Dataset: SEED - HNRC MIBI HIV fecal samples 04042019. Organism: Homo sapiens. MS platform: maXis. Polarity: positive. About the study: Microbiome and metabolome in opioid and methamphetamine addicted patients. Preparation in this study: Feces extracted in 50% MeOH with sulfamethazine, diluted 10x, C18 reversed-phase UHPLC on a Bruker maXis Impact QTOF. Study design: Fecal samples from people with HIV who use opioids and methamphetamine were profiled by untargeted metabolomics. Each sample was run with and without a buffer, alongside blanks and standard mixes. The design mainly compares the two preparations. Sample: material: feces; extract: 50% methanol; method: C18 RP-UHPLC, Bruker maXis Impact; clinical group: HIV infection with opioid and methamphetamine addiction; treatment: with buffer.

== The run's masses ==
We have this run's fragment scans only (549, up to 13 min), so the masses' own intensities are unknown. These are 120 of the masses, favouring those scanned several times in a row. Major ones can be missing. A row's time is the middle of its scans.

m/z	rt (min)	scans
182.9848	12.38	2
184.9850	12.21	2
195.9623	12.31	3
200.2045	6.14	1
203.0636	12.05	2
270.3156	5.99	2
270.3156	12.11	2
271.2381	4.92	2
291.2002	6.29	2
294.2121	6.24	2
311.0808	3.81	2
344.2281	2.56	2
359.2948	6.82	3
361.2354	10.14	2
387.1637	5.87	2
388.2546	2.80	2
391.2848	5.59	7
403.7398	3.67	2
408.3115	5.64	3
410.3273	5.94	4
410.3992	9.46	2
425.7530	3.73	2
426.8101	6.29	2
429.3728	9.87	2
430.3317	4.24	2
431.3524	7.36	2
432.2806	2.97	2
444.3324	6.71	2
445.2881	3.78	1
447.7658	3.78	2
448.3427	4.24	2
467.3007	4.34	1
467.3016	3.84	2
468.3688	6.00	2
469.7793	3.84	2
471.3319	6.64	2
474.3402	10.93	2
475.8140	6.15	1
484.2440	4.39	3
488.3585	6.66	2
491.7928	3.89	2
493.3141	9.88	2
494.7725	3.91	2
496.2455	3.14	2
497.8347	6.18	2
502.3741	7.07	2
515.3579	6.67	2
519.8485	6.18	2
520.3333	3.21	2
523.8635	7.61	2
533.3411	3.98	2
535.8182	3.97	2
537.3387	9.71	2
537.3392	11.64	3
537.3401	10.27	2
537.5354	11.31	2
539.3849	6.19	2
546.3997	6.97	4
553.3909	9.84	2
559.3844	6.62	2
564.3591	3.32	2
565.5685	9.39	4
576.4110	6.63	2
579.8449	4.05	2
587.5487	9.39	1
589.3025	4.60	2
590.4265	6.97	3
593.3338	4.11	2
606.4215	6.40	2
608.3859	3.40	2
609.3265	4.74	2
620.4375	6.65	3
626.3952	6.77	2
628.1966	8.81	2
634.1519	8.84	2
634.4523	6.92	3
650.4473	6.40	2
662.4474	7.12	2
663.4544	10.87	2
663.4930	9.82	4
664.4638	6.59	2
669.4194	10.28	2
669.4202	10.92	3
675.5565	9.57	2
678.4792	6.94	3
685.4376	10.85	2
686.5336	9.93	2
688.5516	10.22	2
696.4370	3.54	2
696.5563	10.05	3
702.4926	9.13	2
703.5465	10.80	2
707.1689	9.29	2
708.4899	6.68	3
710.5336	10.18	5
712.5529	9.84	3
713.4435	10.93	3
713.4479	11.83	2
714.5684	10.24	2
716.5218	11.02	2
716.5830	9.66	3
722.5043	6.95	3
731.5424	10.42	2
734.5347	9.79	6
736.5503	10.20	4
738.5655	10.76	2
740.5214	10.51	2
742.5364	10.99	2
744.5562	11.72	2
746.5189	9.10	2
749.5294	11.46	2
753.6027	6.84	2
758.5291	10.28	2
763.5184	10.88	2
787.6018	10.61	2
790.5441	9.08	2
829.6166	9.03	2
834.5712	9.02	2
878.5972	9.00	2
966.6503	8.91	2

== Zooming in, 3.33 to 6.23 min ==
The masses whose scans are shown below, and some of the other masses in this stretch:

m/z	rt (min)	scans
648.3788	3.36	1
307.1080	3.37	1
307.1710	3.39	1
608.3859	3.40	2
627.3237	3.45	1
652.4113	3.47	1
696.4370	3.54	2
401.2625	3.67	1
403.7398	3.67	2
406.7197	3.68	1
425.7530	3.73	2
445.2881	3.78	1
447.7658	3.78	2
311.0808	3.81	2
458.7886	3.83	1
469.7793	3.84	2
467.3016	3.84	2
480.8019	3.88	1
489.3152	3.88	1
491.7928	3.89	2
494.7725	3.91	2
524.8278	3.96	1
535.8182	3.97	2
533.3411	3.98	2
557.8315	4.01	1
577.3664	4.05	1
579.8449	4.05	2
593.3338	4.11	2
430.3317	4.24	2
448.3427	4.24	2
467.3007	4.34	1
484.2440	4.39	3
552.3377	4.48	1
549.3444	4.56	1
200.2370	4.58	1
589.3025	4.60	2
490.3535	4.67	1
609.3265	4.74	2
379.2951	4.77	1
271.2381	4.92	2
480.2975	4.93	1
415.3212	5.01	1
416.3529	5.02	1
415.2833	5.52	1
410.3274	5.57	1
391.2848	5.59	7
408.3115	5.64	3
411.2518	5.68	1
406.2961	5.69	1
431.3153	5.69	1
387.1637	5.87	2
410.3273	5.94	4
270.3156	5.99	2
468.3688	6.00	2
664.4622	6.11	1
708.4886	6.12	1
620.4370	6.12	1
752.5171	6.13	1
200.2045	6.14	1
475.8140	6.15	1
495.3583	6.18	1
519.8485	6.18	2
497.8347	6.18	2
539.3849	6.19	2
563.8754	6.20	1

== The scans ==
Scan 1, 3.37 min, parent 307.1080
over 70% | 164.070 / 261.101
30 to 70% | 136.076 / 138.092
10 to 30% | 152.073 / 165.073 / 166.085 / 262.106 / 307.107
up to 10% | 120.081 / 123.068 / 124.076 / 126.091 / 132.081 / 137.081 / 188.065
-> Ion formula probably C18H15N2O3+.

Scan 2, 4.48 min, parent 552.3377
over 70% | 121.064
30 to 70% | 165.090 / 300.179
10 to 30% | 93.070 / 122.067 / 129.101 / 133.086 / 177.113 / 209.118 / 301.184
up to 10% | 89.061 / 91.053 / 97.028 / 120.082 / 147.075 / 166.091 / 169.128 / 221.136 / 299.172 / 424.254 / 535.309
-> Ion formula C26H50NO11+; adduct and structure open.

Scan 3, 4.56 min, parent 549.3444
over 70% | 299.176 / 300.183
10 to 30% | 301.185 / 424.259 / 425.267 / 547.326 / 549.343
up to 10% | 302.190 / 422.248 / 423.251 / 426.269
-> Ion formula C32H45N4O4+; adduct and structure open. A better scan would help confirm this.

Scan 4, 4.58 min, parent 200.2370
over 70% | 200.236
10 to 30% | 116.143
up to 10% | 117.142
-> Ion formula C13H30N+; adduct and structure open.

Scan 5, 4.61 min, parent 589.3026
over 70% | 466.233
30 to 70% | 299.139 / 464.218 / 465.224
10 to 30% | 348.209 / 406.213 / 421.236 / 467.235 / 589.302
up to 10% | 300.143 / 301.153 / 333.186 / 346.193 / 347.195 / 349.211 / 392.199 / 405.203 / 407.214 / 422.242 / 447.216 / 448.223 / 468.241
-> Ion C33H41N4O6+, likely [M+H]+ of C33H40N4O6; structure open. Likely class: Tetrapyrroles and derivatives.
Chance of each structure for C33H40N4O6 [M+H]+:
CC=C1C(=CC2=NC(=Cc3[nH]c(CC4NC(=O)C(CC)=C4C)c(C)c3CCC(=O)O)C(CCC(=O)O)=C2C)NC(=O)C1C (in silico) (0.13)
something else (0.87)

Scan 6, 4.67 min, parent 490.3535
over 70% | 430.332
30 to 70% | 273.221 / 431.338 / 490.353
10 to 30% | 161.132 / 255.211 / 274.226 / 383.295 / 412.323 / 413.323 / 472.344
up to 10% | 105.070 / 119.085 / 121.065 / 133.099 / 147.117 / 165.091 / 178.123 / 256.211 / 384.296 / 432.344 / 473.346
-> Ion formula C29H48NO5+; adduct and structure open.

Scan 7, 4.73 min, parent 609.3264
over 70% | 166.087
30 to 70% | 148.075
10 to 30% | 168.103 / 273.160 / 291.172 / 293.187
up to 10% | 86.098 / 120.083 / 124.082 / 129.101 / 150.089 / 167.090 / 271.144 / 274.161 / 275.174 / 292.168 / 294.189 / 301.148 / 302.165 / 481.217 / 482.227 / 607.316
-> Ion C33H45N4O7+, likely [M+H]+ of C33H44N4O7; structure open.

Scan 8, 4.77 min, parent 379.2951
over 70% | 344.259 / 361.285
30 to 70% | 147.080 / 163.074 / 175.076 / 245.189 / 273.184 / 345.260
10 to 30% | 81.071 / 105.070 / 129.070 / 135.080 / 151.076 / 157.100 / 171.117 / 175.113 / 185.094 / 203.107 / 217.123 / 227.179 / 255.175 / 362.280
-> Ion formula probably C22H39N2O3+.

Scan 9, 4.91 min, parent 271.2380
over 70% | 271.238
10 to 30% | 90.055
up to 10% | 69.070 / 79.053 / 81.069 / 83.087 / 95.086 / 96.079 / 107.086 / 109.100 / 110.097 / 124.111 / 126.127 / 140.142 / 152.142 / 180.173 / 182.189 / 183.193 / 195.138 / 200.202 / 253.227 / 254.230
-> Peaks explained: 182.189 C12H24N+, 90.055 C3H8NO2+. Ion formula probably C15H31N2O2+.

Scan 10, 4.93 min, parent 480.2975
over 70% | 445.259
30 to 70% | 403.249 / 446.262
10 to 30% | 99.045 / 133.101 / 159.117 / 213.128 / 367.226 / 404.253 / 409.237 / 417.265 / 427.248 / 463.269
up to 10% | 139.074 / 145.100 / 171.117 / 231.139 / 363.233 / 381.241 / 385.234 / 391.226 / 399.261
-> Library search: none. Formula: undetermined. Mass differences fit NH3 to 463.269, H2O + NH3 to 445.259. Fragments with one fitting formula: 171.117 C13H15+, 159.117 C12H15+, 145.100 C11H13+, 133.101 C10H13+.

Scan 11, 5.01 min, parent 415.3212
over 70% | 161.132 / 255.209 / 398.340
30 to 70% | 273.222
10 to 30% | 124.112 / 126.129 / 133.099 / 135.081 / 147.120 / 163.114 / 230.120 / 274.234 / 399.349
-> Ion formula C27H43O3+; adduct and structure open. A better scan would help confirm this. Much of the strong signal is not assigned to this ion.

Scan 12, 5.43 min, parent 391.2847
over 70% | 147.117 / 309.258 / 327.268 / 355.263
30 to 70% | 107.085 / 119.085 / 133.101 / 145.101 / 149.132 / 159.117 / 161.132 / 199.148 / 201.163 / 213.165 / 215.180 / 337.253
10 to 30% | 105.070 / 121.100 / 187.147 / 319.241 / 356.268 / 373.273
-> Neutral formula C24H38O4 ([M+H]+); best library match 12-Ketolithocholic acid, SMILES CC(CCC(=O)O)C1CCC2C3CCC4CC(O)CCC4(C)C3CC(=O)C12C.

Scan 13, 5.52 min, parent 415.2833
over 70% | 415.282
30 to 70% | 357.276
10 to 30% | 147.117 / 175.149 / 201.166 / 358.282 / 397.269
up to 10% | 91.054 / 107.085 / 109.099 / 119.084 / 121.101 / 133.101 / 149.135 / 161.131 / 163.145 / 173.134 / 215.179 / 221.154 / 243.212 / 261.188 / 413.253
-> [M+Na]+ of C24H40O4; probably ChenoDeoxyCholic acid, CC(CCC(=O)O)C1CCC2C3C(O)CC4CC(O)CCC4(C)C3CCC12C or a near isomer.

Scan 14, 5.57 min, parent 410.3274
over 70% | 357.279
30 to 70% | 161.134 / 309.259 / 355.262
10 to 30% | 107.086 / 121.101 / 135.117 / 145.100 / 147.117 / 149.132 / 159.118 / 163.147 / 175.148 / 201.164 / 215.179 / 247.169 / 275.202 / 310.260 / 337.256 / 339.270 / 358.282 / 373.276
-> Elutes with scan 13, and together they fit one molecule, C24H40O4, as [M+Na]+ there and [M+NH4]+ here. So this ion is probably C24H44NO4+.

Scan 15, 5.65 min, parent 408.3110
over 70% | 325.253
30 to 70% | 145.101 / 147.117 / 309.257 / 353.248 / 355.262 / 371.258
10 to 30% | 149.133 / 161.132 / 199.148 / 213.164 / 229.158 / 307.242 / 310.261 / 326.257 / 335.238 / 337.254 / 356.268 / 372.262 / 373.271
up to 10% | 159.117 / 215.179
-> This mass peaks at the same time as that of scan 12, and the two masses fit one molecule, C24H38O4, as [M+H]+ there and [M+NH4]+ here. So this ion is probably C24H42NO4+.

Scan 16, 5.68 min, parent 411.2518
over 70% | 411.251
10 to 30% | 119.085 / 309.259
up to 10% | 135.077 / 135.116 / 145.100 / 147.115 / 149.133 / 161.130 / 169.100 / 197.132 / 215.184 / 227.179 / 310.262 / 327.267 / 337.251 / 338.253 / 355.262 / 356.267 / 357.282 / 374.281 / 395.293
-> Ion C24H36NaO4+, likely [M+Na]+ of C24H36O4; structure open. A better scan would help confirm this.
Chance of each structure for C24H36O4 [M+Na]+:
3,12-Diketocholanic acid, CC(CCC(=O)O)C1CCC2C3CCC4CC(=O)CCC4(C)C3CC(=O)C12C (0.32)
7alpha-hydroxy-3-oxochol-4-en-24-oate, CC(CCC(=O)O)C1CCC2C3C(O)CC4=CC(=O)CCC4(C)C3CCC12C (0.13)
3,6-Diketocholanic acid, CC(CCC(=O)O)C1CCC2C3CC(=O)C4CC(=O)CCC4(C)C3CCC12C (0.07)
CC(CCC(=O)O)C1CC(=O)C2=C3CCC4CC(O)CCC4(C)C3CCC21C (0.04)
something else (0.44)

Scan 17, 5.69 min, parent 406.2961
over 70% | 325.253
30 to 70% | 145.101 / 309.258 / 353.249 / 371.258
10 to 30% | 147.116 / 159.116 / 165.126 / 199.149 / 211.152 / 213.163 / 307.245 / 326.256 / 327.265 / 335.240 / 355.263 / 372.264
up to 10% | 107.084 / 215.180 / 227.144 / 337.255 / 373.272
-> Appears at about the same time as scan 16, and the two masses fit one molecule, C24H36O4, as [M+Na]+ there and [M+NH4]+ here. The ion is then C24H40NO4+.
Chance of each structure:
3,12-Diketocholanic acid, CC(CCC(=O)O)C1CCC2C3CCC4CC(=O)CCC4(C)C3CC(=O)C12C as [M+NH4]+ (0.49)
CC(CCC(N)=O)C1CCC2C3C(O)CC4CC(O)CCC4(C)C3CC(=O)C12C as [M+H]+ (0.04)
7,12-Dioxo-5beta-cholan-24-oic acid, CC(CCC(=O)O)C1CCC2C3C(=O)CC4CCCCC4(C)C3CC(=O)C12C as [M+NH4]+ (0.03)
something else (0.44)

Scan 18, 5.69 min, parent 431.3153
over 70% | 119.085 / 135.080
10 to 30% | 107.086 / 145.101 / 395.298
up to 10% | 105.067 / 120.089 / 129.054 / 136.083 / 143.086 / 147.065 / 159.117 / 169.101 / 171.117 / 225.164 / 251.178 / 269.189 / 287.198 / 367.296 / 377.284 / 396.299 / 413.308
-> Fragment formulas: 145.101 C11H13+, 135.080 C9H11O+, 119.085 C9H11+, 107.086 C8H11+. Ion C27H43O4+, likely [M+H]+ of C27H42O4; structure open.

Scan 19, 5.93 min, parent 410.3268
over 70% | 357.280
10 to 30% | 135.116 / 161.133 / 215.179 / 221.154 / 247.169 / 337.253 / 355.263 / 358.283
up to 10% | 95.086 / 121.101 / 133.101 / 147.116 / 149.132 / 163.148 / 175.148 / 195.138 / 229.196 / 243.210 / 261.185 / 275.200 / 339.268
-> Assigned ions: 215.179 C16H23+, 175.148 C13H19+, 163.148 C12H19+, 161.133 C12H17+, 147.116 C11H15+, 135.116 C10H15+. Ion formula C24H44NO4+; adduct and structure open.

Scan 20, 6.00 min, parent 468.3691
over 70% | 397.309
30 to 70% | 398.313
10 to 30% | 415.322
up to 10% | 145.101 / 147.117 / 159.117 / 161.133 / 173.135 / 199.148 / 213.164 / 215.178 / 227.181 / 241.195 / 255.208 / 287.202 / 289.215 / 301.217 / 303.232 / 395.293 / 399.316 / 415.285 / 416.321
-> [M+NH4]+ of C27H46O5; probably trihydroxycholestanoic acid, CC(CCCC(C)C1CCC2C3C(O)CC4CC(O)CCC4(C)C3CC(O)C12C)C(=O)O or a near isomer. A better scan would help confirm this.
Chance of each structure for C27H46O5 [M+NH4]+:
trihydroxycholestanoic acid, CC(CCCC(C)C1CCC2C3C(O)CC4CC(O)CCC4(C)C3CC(O)C12C)C(=O)O (0.10)
CCCC1C(O)C2C(CC(O)C3(C)C(C(C)CCC(=O)O)CCC23)C2(C)CCC(O)CC12 (0.06)
1beta,3alpha,7alpha-trihydroxy-5beta-cholestan-26-oic acid, CC(CCCC(C)C1CCC2C3C(O)CC4CC(O)CC(O)C4(C)C3CCC12C)C(=O)O (0.05)
CC(CCCC(C)C1CC(O)C2C3C(O)CC4CC(O)CCC4(C)C3CCC12C)C(=O)O (0.04)
something else (0.75)

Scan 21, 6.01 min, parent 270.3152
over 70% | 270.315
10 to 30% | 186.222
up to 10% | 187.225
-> Ion formula C18H40N+; adduct and structure open.

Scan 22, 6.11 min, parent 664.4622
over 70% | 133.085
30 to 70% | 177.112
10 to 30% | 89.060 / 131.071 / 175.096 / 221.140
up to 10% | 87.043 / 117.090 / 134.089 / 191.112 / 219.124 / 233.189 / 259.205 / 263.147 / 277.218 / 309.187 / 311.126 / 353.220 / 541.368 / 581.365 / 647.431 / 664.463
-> Ion formula probably C34H66NO11+.
Chance of each structure for C34H62O11 [M+NH4]+:
Oxtoxynol-10, CC(C)(C)CC(C)(C)c1ccc(OCCOCCOCCOCCOCCOCCOCCOCCOCCOCCO)cc1 (0.35)
CCCCCCCCc1ccc(OCCOCCOCCOCCOCCOCCOCCOCCOCCOCCO)cc1 (0.08)
CCCCCCCCc1ccccc1OCCOCCOCCOCCOCCOCCOCCOCCOCCOCCO (0.06)
CC(C)(C)c1ccc(OCCOCCOCCOCCOCCOCCOCCOCCOCCOCCO)c(C(C)(C)C)c1 (0.06)
CCCCCC(C)(C)c1ccc(OCCOCCOCCOCCOCCOCCOCCOCCOCCOCCO)cc1 (0.05)
something else (0.40)

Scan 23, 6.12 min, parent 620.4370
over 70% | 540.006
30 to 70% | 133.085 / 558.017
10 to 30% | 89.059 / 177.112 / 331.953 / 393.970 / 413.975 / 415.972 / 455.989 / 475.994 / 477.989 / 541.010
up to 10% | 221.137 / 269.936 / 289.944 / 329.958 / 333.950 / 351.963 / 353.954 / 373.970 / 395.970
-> Ion formula probably C32H62NO10+. The call may need more than this one scan. Much of the strong signal is not assigned to this ion.

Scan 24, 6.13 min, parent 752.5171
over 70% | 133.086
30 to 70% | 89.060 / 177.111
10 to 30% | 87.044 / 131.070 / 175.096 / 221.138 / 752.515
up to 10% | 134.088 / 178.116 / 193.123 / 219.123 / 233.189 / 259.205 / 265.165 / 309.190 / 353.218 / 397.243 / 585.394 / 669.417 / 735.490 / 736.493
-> Ion C38H74NO13+, likely [M+NH4]+ of C38H70O13; structure open.
Chance of each structure for C38H70O13 [M+NH4]+:
CC(C)(C)CC(C)(C)c1ccc(OCCOCCOCCOCCOCCOCCOCCOCCOCCOCCOCCOCCO)cc1 (0.48)
CCCCCCCCc1ccc(OCCOCCOCCOCCOCCOCCOCCOCCOCCOCCOCCOCCO)cc1 (0.07)
something else (0.45)

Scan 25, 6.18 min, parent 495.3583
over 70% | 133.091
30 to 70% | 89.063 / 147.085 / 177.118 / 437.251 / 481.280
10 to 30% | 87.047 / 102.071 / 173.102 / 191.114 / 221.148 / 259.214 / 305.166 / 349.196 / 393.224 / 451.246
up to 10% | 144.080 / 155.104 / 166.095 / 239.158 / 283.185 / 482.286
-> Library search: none. Formula: undetermined. Fragments with one fitting formula: 173.102 C6H13N4O2+, 144.080 C10H10N+.

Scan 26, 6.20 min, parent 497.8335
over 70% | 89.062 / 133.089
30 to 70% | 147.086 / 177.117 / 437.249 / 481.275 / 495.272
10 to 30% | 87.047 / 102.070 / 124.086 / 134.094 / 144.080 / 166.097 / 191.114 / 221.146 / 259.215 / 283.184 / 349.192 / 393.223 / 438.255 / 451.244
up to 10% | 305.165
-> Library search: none. Formula: undetermined. Fragments with one fitting formula: 166.097 C8H12N3O+, 144.080 C10H10N+, 124.086 C6H10N3+.

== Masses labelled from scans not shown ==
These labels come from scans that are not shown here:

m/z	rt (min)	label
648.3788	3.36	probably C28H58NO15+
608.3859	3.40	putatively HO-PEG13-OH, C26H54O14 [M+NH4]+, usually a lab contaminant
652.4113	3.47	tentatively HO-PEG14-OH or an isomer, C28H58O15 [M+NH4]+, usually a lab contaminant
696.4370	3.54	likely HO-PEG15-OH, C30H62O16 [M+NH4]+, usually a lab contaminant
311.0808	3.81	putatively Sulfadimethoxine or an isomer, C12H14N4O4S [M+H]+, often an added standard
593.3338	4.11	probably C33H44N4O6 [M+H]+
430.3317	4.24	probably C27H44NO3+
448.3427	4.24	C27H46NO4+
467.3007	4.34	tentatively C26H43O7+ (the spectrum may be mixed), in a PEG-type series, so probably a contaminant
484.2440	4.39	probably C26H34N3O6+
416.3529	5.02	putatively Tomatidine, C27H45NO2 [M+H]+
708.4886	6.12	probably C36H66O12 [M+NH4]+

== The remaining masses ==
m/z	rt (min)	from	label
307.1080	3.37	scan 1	tentatively C18H15N2O3+
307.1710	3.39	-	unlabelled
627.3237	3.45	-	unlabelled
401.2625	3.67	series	probably a PEG-type polymer or detergent, one of a series with steps of C2H4O
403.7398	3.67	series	probably a PEG-type polymer or detergent, one of a series with steps of C2H4O
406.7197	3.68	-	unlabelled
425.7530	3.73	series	probably a PEG-type polymer or detergent, one of a series with steps of C2H4O
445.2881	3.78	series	probably a PEG-type polymer or detergent, one of a series with steps of C2H4O
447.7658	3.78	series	probably a PEG-type polymer or detergent, one of a series with steps of C2H4O
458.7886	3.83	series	probably a PEG-type polymer or detergent, one of a series with steps of C2H4O
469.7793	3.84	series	probably a PEG-type polymer or detergent, one of a series with steps of C2H4O
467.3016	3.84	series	probably a PEG-type polymer or detergent, one of a series with steps of C2H4O
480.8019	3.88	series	probably a PEG-type polymer or detergent, one of a series with steps of C2H4O
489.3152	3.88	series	probably a PEG-type polymer or detergent, one of a series with steps of C2H4O
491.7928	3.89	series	probably a PEG-type polymer or detergent, one of a series with steps of C2H4O
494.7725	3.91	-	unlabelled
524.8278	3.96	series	probably a PEG-type polymer or detergent, one of a series with steps of C2H4O
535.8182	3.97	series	probably a PEG-type polymer or detergent, one of a series with steps of C2H4O
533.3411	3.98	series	probably a PEG-type polymer or detergent, one of a series with steps of C2H4O
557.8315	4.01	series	probably a PEG-type polymer or detergent, one of a series with steps of C2H4O
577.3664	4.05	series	probably a PEG-type polymer or detergent, one of a series with steps of C2H4O
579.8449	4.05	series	probably a PEG-type polymer or detergent, one of a series with steps of C2H4O
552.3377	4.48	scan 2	C26H50NO11+
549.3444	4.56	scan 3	probably C32H45N4O4+
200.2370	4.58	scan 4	C13H30N+
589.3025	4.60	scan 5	probably C33H40N4O6 [M+H]+
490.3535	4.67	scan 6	probably C29H48NO5+
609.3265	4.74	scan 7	probably C33H44N4O7 [M+H]+
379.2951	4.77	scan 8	tentatively C22H39N2O3+
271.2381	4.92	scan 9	tentatively C15H31N2O2+
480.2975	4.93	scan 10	unlabelled
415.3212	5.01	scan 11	probably C27H43O3+ (the spectrum may be mixed)
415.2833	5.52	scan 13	likely ChenoDeoxyCholic acid or an isomer, C24H40O4 [M+Na]+
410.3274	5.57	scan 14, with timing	probably [M+NH4]+ of the molecule that gives 415.2833 (likely ChenoDeoxyCholic acid or an isomer)
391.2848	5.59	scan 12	putatively 12-Ketolithocholic acid, C24H38O4 [M+H]+
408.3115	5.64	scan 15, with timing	probably [M+NH4]+ of the molecule that gives 391.2848 (putatively 12-Ketolithocholic acid)
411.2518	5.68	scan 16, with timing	probably [M+Na]+ of the molecule that gives 406.2961 (C24H36O4)
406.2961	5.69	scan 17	probably C24H36O4 [M+NH4]+
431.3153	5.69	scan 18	probably C27H42O4 [M+H]+
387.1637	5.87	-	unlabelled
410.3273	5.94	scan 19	probably C24H44NO4+
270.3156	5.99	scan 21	C18H40N+
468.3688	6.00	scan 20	likely trihydroxycholestanoic acid or an isomer, C27H46O5 [M+NH4]+
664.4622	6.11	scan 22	tentatively C34H66NO11+
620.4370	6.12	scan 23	tentatively C32H62NO10+ (the spectrum may be mixed)
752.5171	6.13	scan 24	probably C38H70O13 [M+NH4]+
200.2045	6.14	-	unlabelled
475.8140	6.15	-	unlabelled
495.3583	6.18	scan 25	unlabelled
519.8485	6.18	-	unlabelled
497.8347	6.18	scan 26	unlabelled
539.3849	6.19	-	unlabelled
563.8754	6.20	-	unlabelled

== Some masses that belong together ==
- At 5.52 min, 2 masses probably come from one molecule, likely ChenoDeoxyCholic acid or an isomer (C24H40O4): 415.2833 [M+Na]+ and 410.3274 [M+NH4]+.
- At 5.59 min, 2 masses probably come from one molecule, putatively 12-Ketolithocholic acid (C24H38O4): 391.2848 [M+H]+ and 408.3115 [M+NH4]+.
- At 5.69 min, 2 masses probably come from one molecule, C24H36O4: 406.2961 [M+NH4]+ and 411.2518 [M+Na]+.